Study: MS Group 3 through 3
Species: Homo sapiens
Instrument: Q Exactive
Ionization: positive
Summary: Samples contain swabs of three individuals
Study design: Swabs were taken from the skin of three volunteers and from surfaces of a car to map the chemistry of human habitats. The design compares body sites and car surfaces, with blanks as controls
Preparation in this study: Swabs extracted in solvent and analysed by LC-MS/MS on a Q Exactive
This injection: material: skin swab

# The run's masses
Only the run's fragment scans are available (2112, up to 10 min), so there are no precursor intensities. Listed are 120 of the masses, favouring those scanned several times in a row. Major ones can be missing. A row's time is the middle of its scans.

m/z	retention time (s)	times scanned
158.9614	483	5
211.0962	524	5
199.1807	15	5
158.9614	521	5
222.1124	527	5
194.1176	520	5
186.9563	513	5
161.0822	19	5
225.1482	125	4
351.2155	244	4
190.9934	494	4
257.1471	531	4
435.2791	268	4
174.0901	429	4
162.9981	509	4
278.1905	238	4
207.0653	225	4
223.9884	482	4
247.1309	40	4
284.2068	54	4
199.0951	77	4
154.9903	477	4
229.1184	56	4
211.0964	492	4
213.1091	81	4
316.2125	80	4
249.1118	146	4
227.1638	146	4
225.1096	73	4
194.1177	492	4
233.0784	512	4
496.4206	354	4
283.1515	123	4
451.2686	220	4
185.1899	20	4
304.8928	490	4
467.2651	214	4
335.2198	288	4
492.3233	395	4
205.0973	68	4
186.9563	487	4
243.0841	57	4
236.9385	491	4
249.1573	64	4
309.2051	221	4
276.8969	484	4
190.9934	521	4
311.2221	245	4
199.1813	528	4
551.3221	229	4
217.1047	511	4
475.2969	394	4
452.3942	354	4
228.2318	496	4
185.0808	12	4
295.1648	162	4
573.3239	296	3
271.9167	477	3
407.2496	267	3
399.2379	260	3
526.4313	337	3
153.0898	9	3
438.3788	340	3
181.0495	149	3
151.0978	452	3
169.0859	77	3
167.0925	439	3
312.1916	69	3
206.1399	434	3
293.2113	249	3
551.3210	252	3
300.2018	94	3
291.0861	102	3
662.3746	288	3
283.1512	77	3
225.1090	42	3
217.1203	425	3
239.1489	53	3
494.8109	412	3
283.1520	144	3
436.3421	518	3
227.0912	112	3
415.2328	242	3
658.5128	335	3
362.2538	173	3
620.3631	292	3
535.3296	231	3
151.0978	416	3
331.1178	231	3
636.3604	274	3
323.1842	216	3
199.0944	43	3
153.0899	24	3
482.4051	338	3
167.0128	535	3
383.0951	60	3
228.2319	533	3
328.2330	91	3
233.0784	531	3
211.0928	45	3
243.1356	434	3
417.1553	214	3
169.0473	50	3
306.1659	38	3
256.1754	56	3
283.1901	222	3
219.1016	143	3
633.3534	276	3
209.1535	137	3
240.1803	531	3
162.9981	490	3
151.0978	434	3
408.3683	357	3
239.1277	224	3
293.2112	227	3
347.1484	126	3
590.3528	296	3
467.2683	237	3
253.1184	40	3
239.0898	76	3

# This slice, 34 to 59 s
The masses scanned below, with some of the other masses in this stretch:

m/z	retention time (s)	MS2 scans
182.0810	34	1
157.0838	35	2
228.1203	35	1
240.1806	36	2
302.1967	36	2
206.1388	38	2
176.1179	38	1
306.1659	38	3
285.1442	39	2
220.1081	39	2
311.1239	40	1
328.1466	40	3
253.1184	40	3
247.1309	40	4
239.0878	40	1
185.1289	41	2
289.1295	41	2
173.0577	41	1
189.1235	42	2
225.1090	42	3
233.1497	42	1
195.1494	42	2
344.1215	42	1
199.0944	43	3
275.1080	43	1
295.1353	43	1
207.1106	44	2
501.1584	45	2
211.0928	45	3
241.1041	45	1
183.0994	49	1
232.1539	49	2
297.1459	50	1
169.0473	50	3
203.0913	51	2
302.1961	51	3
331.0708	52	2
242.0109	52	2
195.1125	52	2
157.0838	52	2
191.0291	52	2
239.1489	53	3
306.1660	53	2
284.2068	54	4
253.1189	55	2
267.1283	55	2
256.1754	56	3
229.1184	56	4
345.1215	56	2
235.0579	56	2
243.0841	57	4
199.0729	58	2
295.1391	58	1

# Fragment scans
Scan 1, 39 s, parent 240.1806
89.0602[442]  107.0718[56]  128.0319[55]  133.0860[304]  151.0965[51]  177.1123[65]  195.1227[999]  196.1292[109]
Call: Likely 3,6,9,12-Tetraoxatetradecan-1-ol, CCOCCOCCOCCOCCO (C10H22O5, [M+NH4]+). Class: Organooxygen compounds.
Chance of each structure for C10H22O5 [M+NH4]+: 3,6,9,12-Tetraoxatetradecan-1-ol, CCOCCOCCOCCOCCO, p=72%; something else, p=28%
Fragment ions: m/z 195.1227 C8H19O5+; m/z 177.1123 C8H17O4+; m/z 151.0965 C6H15O4+; m/z 89.0602 C4H9O2+

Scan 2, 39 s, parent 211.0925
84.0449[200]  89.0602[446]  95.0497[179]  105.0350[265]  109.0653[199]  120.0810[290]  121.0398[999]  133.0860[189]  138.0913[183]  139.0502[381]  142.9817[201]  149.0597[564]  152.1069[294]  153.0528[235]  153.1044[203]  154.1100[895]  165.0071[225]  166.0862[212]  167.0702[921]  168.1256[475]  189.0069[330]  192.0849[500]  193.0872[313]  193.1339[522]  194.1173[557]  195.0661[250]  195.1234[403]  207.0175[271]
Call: By mass alone: 95.0497 C6H7O+.

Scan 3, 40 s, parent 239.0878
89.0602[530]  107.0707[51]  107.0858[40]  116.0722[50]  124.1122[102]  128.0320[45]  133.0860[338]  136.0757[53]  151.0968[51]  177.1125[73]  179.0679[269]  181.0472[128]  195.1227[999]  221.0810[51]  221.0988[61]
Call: Neutral losses: C2H4O2 to 179.0679. By mass alone: 107.0707 C4H11O3+, 89.0602 C4H9O2+.

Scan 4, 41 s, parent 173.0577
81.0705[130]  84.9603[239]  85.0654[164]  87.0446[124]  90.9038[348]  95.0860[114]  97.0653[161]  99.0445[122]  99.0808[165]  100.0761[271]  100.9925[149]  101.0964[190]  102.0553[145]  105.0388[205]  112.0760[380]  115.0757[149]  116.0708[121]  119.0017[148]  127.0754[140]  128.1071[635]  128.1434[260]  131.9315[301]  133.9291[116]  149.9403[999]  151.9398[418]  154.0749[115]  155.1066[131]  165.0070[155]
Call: By mass alone: 102.0553 C4H8NO2+, 99.0445 C5H7O2+, 97.0653 C6H9O+, 87.0446 C4H7O2+, 85.0654 C5H9O+, 81.0705 C6H9+.

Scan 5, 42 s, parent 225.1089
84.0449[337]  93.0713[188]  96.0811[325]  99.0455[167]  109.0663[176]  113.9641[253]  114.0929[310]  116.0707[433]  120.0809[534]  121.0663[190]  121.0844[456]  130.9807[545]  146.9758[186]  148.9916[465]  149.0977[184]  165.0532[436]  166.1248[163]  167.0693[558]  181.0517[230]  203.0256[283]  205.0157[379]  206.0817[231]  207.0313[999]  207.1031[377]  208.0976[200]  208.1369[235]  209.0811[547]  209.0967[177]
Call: By mass alone: 116.0707 C5H10NO2+.

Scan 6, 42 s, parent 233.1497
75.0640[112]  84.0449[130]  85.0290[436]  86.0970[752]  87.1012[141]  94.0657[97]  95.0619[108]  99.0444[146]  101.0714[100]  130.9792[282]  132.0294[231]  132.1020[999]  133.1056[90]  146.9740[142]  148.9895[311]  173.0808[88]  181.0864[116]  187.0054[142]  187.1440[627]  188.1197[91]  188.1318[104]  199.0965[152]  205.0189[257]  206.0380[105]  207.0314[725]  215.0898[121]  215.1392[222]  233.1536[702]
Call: Neutral losses: H2O to 215.1392, CH2O2 to 187.1440. By mass alone: 101.0714 C4H9N2O+, 99.0444 C5H7O2+, 86.0970 C5H12N+, 85.0290 C4H5O2+, 84.0449 C4H6NO+.

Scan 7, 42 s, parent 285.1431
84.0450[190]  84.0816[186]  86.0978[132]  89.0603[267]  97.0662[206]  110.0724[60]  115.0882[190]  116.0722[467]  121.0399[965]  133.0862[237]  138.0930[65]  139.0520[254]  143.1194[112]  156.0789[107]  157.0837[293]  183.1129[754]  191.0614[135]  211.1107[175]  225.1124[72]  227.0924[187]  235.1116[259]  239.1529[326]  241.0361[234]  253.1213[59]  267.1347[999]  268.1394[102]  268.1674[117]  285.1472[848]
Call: By mass alone: 133.0862 C6H13O3+, 89.0603 C4H9O2+, 84.0816 C5H10N+, 84.0450 C4H6NO+. Ranked ion formulas (unconfirmed): C13H21N2O5+ 0.50.

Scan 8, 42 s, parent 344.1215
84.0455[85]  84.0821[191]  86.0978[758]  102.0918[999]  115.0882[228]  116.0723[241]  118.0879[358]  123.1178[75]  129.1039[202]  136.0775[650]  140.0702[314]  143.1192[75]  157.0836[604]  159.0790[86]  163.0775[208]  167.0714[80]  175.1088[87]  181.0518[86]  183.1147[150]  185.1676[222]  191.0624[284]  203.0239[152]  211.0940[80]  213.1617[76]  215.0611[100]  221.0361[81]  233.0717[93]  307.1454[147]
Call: By mass alone: 167.0714 C9H11O3+, 123.1178 C9H15+, 102.0918 C5H12NO+.

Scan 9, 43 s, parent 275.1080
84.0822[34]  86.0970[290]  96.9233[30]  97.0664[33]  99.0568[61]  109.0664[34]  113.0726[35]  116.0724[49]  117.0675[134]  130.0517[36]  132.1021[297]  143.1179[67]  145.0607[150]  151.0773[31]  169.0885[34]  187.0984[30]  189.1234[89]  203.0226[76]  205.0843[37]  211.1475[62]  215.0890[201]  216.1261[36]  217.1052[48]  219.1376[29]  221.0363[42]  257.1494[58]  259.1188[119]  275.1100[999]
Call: By mass alone: 132.1021 C6H14NO2+, 86.0970 C5H12N+.

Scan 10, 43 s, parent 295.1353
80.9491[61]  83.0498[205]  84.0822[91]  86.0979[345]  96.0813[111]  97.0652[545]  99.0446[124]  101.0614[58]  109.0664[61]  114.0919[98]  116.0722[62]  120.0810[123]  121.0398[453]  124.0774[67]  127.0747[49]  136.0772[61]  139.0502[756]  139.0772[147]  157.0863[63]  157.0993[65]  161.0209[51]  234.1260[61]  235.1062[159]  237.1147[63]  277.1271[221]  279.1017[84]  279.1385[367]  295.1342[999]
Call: By mass alone: 157.0863 C8H13O3+, 99.0446 C5H7O2+, 97.0652 C6H9O+, 83.0498 C5H7O+.

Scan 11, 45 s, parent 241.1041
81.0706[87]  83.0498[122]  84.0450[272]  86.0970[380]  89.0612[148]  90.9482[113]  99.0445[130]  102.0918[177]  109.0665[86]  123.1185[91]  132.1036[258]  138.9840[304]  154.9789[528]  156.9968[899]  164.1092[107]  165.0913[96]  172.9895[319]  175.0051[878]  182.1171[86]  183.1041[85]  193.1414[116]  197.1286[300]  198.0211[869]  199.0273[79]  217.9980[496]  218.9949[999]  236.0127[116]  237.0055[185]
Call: By mass alone: 99.0445 C5H7O2+, 83.0498 C5H7O+, 81.0706 C6H9+.

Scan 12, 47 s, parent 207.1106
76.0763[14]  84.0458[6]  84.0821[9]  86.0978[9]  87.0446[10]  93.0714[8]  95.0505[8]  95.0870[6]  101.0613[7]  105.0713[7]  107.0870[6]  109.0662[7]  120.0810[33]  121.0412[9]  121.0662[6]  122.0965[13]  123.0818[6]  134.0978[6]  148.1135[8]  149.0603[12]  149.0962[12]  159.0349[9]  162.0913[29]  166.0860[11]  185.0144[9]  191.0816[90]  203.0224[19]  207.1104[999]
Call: Tentative composition C9H16N2NaO2+. Another ion of the same compound would help confirm this.

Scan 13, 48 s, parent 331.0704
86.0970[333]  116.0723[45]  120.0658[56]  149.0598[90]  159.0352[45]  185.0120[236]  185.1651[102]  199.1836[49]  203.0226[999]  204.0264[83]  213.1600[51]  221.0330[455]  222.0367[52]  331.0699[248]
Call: Neutral losses: C6H10O4 to 185.0120. By mass alone: 120.0658 C4H10NO3+, 86.0970 C5H12N+. Ranked ion formulas (unconfirmed): C11H15N4O6S+ 0.31.

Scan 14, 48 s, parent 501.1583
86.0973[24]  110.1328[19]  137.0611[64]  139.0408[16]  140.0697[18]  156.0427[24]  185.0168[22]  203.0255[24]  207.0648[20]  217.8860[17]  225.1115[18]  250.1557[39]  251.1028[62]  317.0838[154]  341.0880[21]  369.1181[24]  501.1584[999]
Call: Neutral losses: C5H8O4 to 369.1181. By mass alone: 86.0973 C5H12N+.

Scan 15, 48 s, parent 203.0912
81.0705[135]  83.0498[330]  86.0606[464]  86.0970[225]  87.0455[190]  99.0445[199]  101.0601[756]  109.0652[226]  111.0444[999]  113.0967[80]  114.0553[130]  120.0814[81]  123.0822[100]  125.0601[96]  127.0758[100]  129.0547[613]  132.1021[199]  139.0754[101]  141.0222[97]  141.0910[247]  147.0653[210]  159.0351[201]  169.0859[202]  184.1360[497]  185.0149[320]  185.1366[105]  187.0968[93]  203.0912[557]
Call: Neutral losses: CH2O2 + H2O to 139.0754. By mass alone: 129.0547 C6H9O3+, 127.0758 C7H11O2+, 125.0601 C7H9O2+, 113.0967 C7H13O+, 111.0444 C6H7O2+, 109.0652 C7H9O+, 101.0601 C5H9O2+, 99.0445 C5H7O2+, 86.0606 C4H8NO+, 83.0498 C5H7O+, 81.0705 C6H9+.

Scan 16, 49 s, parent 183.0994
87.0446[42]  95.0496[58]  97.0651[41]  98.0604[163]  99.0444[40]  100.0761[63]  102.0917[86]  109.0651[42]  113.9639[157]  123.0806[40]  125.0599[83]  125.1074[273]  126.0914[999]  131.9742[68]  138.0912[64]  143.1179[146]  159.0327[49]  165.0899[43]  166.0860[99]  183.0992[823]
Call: Tentative composition C6H11N6O+. A better scan would help confirm this.

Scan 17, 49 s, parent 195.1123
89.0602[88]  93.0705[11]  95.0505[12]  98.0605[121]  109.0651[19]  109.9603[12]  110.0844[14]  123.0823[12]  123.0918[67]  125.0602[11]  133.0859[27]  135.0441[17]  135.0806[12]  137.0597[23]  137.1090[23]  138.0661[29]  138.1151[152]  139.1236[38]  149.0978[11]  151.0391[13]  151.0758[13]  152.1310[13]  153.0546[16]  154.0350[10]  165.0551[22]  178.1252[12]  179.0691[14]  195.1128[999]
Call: Tentative composition C10H15N2O2+. The call may need more than this one scan.
Fragment ions: m/z 195.1128 precursor; m/z 151.0758 C9H11O2+; m/z 139.1236 C8H15N2+; m/z 137.0597 C8H9O2+; m/z 135.0806 C9H11O+; m/z 135.0441 C8H7O2+; m/z 125.0602 C7H9O2+; m/z 109.0651 C7H9O+; m/z 98.0605 C5H8NO+; m/z 93.0705 C7H9+

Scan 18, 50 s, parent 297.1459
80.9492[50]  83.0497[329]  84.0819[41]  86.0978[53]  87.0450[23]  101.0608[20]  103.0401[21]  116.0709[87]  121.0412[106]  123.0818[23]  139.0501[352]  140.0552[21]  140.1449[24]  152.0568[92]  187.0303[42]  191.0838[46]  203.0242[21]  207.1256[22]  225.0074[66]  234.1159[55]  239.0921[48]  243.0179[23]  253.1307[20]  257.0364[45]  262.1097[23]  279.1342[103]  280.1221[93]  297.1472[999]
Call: By mass alone: 139.0501 C6H7N2O2+, 116.0709 C5H10NO2+, 87.0450 C4H7O2+, 83.0497 C5H7O+.

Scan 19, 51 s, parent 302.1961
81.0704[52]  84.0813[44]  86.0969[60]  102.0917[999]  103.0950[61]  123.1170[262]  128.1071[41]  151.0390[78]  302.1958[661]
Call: Likely CC1(C)CC(OC(=O)CCC(=O)O)CC(C)(C)N1CCO (C15H27NO5, [M+H]+).
Chance of each structure for C15H27NO5 [M+H]+: CC1(C)CC(OC(=O)CCC(=O)O)CC(C)(C)N1CCO, p=71%; something else, p=29%
Fragment ions: m/z 302.1958 precursor; m/z 151.0390 C8H7O3+; m/z 128.1071 C7H14NO+; m/z 123.1170 C9H15+; m/z 102.0917 C5H12NO+; m/z 86.0969 C5H12N+; m/z 84.0813 C5H10N+ tetrahydropyridinium (piperidine type); m/z 81.0704 C6H9+

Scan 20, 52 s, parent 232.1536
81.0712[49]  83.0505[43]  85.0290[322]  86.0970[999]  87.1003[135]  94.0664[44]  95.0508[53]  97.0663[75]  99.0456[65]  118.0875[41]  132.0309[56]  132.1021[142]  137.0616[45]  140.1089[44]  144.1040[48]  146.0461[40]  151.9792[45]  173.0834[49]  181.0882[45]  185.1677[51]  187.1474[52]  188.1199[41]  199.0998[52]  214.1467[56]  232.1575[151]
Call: Composition C11H22NO4+; not identified further. Class: Carboxylic acids and derivatives. A better scan would help confirm this.
Fragment ions: m/z 232.1575 precursor; m/z 132.1021 C6H14NO2+; m/z 86.0970 C5H12N+; m/z 85.0290 C4H5O2+

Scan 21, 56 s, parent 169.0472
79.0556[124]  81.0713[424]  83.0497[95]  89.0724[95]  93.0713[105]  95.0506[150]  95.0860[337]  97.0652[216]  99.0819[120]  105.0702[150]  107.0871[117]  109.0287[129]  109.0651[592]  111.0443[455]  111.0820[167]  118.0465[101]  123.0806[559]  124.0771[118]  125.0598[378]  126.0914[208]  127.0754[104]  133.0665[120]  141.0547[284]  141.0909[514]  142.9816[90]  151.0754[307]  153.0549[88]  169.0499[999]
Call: By mass alone: 97.0652 C6H9O+, 83.0497 C5H7O+.

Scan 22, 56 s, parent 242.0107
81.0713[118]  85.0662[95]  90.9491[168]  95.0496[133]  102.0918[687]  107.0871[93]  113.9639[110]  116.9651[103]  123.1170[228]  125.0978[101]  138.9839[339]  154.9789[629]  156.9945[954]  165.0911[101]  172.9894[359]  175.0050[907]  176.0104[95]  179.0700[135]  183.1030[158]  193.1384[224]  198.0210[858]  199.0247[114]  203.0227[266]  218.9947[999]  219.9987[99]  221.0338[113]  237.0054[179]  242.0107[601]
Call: Likely iron adduct ion: FeC8H12NO4+.

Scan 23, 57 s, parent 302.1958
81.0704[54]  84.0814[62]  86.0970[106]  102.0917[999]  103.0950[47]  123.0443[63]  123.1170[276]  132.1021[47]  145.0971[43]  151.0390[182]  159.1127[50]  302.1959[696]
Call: Likely CC1(C)CC(OC(=O)CCC(=O)O)CC(C)(C)N1CCO (C15H27NO5, [M+H]+).
Chance of each structure for C15H27NO5 [M+H]+: CC1(C)CC(OC(=O)CCC(=O)O)CC(C)(C)N1CCO, p=70%; something else, p=30%
Fragment ions: m/z 302.1959 precursor; m/z 151.0390 C8H7O3+; m/z 132.1021 C6H14NO2+; m/z 123.1170 C9H15+; m/z 123.0443 C7H7O2+; m/z 102.0917 C5H12NO+; m/z 86.0970 C5H12N+; m/z 84.0814 C5H10N+ tetrahydropyridinium (piperidine type); m/z 81.0704 C6H9+

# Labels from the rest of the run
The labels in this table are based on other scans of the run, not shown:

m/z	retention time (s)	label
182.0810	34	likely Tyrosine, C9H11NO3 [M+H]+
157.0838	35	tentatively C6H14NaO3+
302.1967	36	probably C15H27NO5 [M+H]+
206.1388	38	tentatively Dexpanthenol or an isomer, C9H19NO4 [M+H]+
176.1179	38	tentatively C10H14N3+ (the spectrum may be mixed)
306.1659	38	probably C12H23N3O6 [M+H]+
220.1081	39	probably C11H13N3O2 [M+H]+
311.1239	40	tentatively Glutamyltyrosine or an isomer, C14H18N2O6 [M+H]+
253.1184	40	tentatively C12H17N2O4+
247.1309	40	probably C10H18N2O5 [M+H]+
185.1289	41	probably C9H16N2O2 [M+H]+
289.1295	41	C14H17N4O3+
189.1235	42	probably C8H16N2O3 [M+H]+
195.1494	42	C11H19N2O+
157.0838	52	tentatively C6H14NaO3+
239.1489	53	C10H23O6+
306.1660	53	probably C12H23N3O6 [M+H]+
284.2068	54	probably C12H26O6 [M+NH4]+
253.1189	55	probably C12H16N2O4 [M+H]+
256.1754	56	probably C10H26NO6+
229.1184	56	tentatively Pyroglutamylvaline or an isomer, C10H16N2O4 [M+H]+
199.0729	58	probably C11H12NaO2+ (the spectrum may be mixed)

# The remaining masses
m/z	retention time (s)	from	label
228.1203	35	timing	probably [M+Na]+ of the molecule that gives 206.1388 (tentatively Dexpanthenol or an isomer)
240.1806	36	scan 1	likely 3,6,9,12-Tetraoxatetradecan-1-ol, C10H22O5 [M+NH4]+, usually a lab contaminant
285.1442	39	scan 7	not assigned
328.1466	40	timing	probably [M+Na]+ of the molecule that gives 306.1659 (C12H23N3O6)
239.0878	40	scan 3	not assigned
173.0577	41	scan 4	not assigned
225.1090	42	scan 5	not assigned
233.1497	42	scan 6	not assigned
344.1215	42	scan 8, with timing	probably [M+K]+ of the molecule that gives 306.1659 (C12H23N3O6)
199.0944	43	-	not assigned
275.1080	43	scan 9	not assigned
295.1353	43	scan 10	not assigned
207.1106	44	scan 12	tentatively C9H16N2NaO2+
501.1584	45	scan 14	not assigned
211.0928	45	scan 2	not assigned
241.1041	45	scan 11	not assigned
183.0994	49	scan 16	tentatively C6H11N6O+
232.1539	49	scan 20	probably C11H22NO4+
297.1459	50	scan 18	not assigned
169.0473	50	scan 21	not assigned
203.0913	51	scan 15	not assigned
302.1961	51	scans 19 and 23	likely CC1(C)CC(OC(=O)CCC(=O)O)CC(C)(C)N1CCO, C15H27NO5 [M+H]+, usually a lab contaminant
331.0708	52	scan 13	not assigned
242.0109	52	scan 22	probably an iron adduct ion
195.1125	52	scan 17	tentatively C10H15N2O2+
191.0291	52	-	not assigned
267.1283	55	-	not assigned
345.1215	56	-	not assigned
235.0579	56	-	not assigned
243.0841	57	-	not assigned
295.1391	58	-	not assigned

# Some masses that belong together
- At 38 s, 2 masses probably come from one molecule, tentatively Dexpanthenol or an isomer (C9H19NO4): 206.1388 [M+H]+ and 228.1203 [M+Na]+.
- At 38 s, 3 masses probably come from one molecule, C12H23N3O6: 306.1659 [M+H]+, 328.1466 [M+Na]+ and 344.1215 [M+K]+.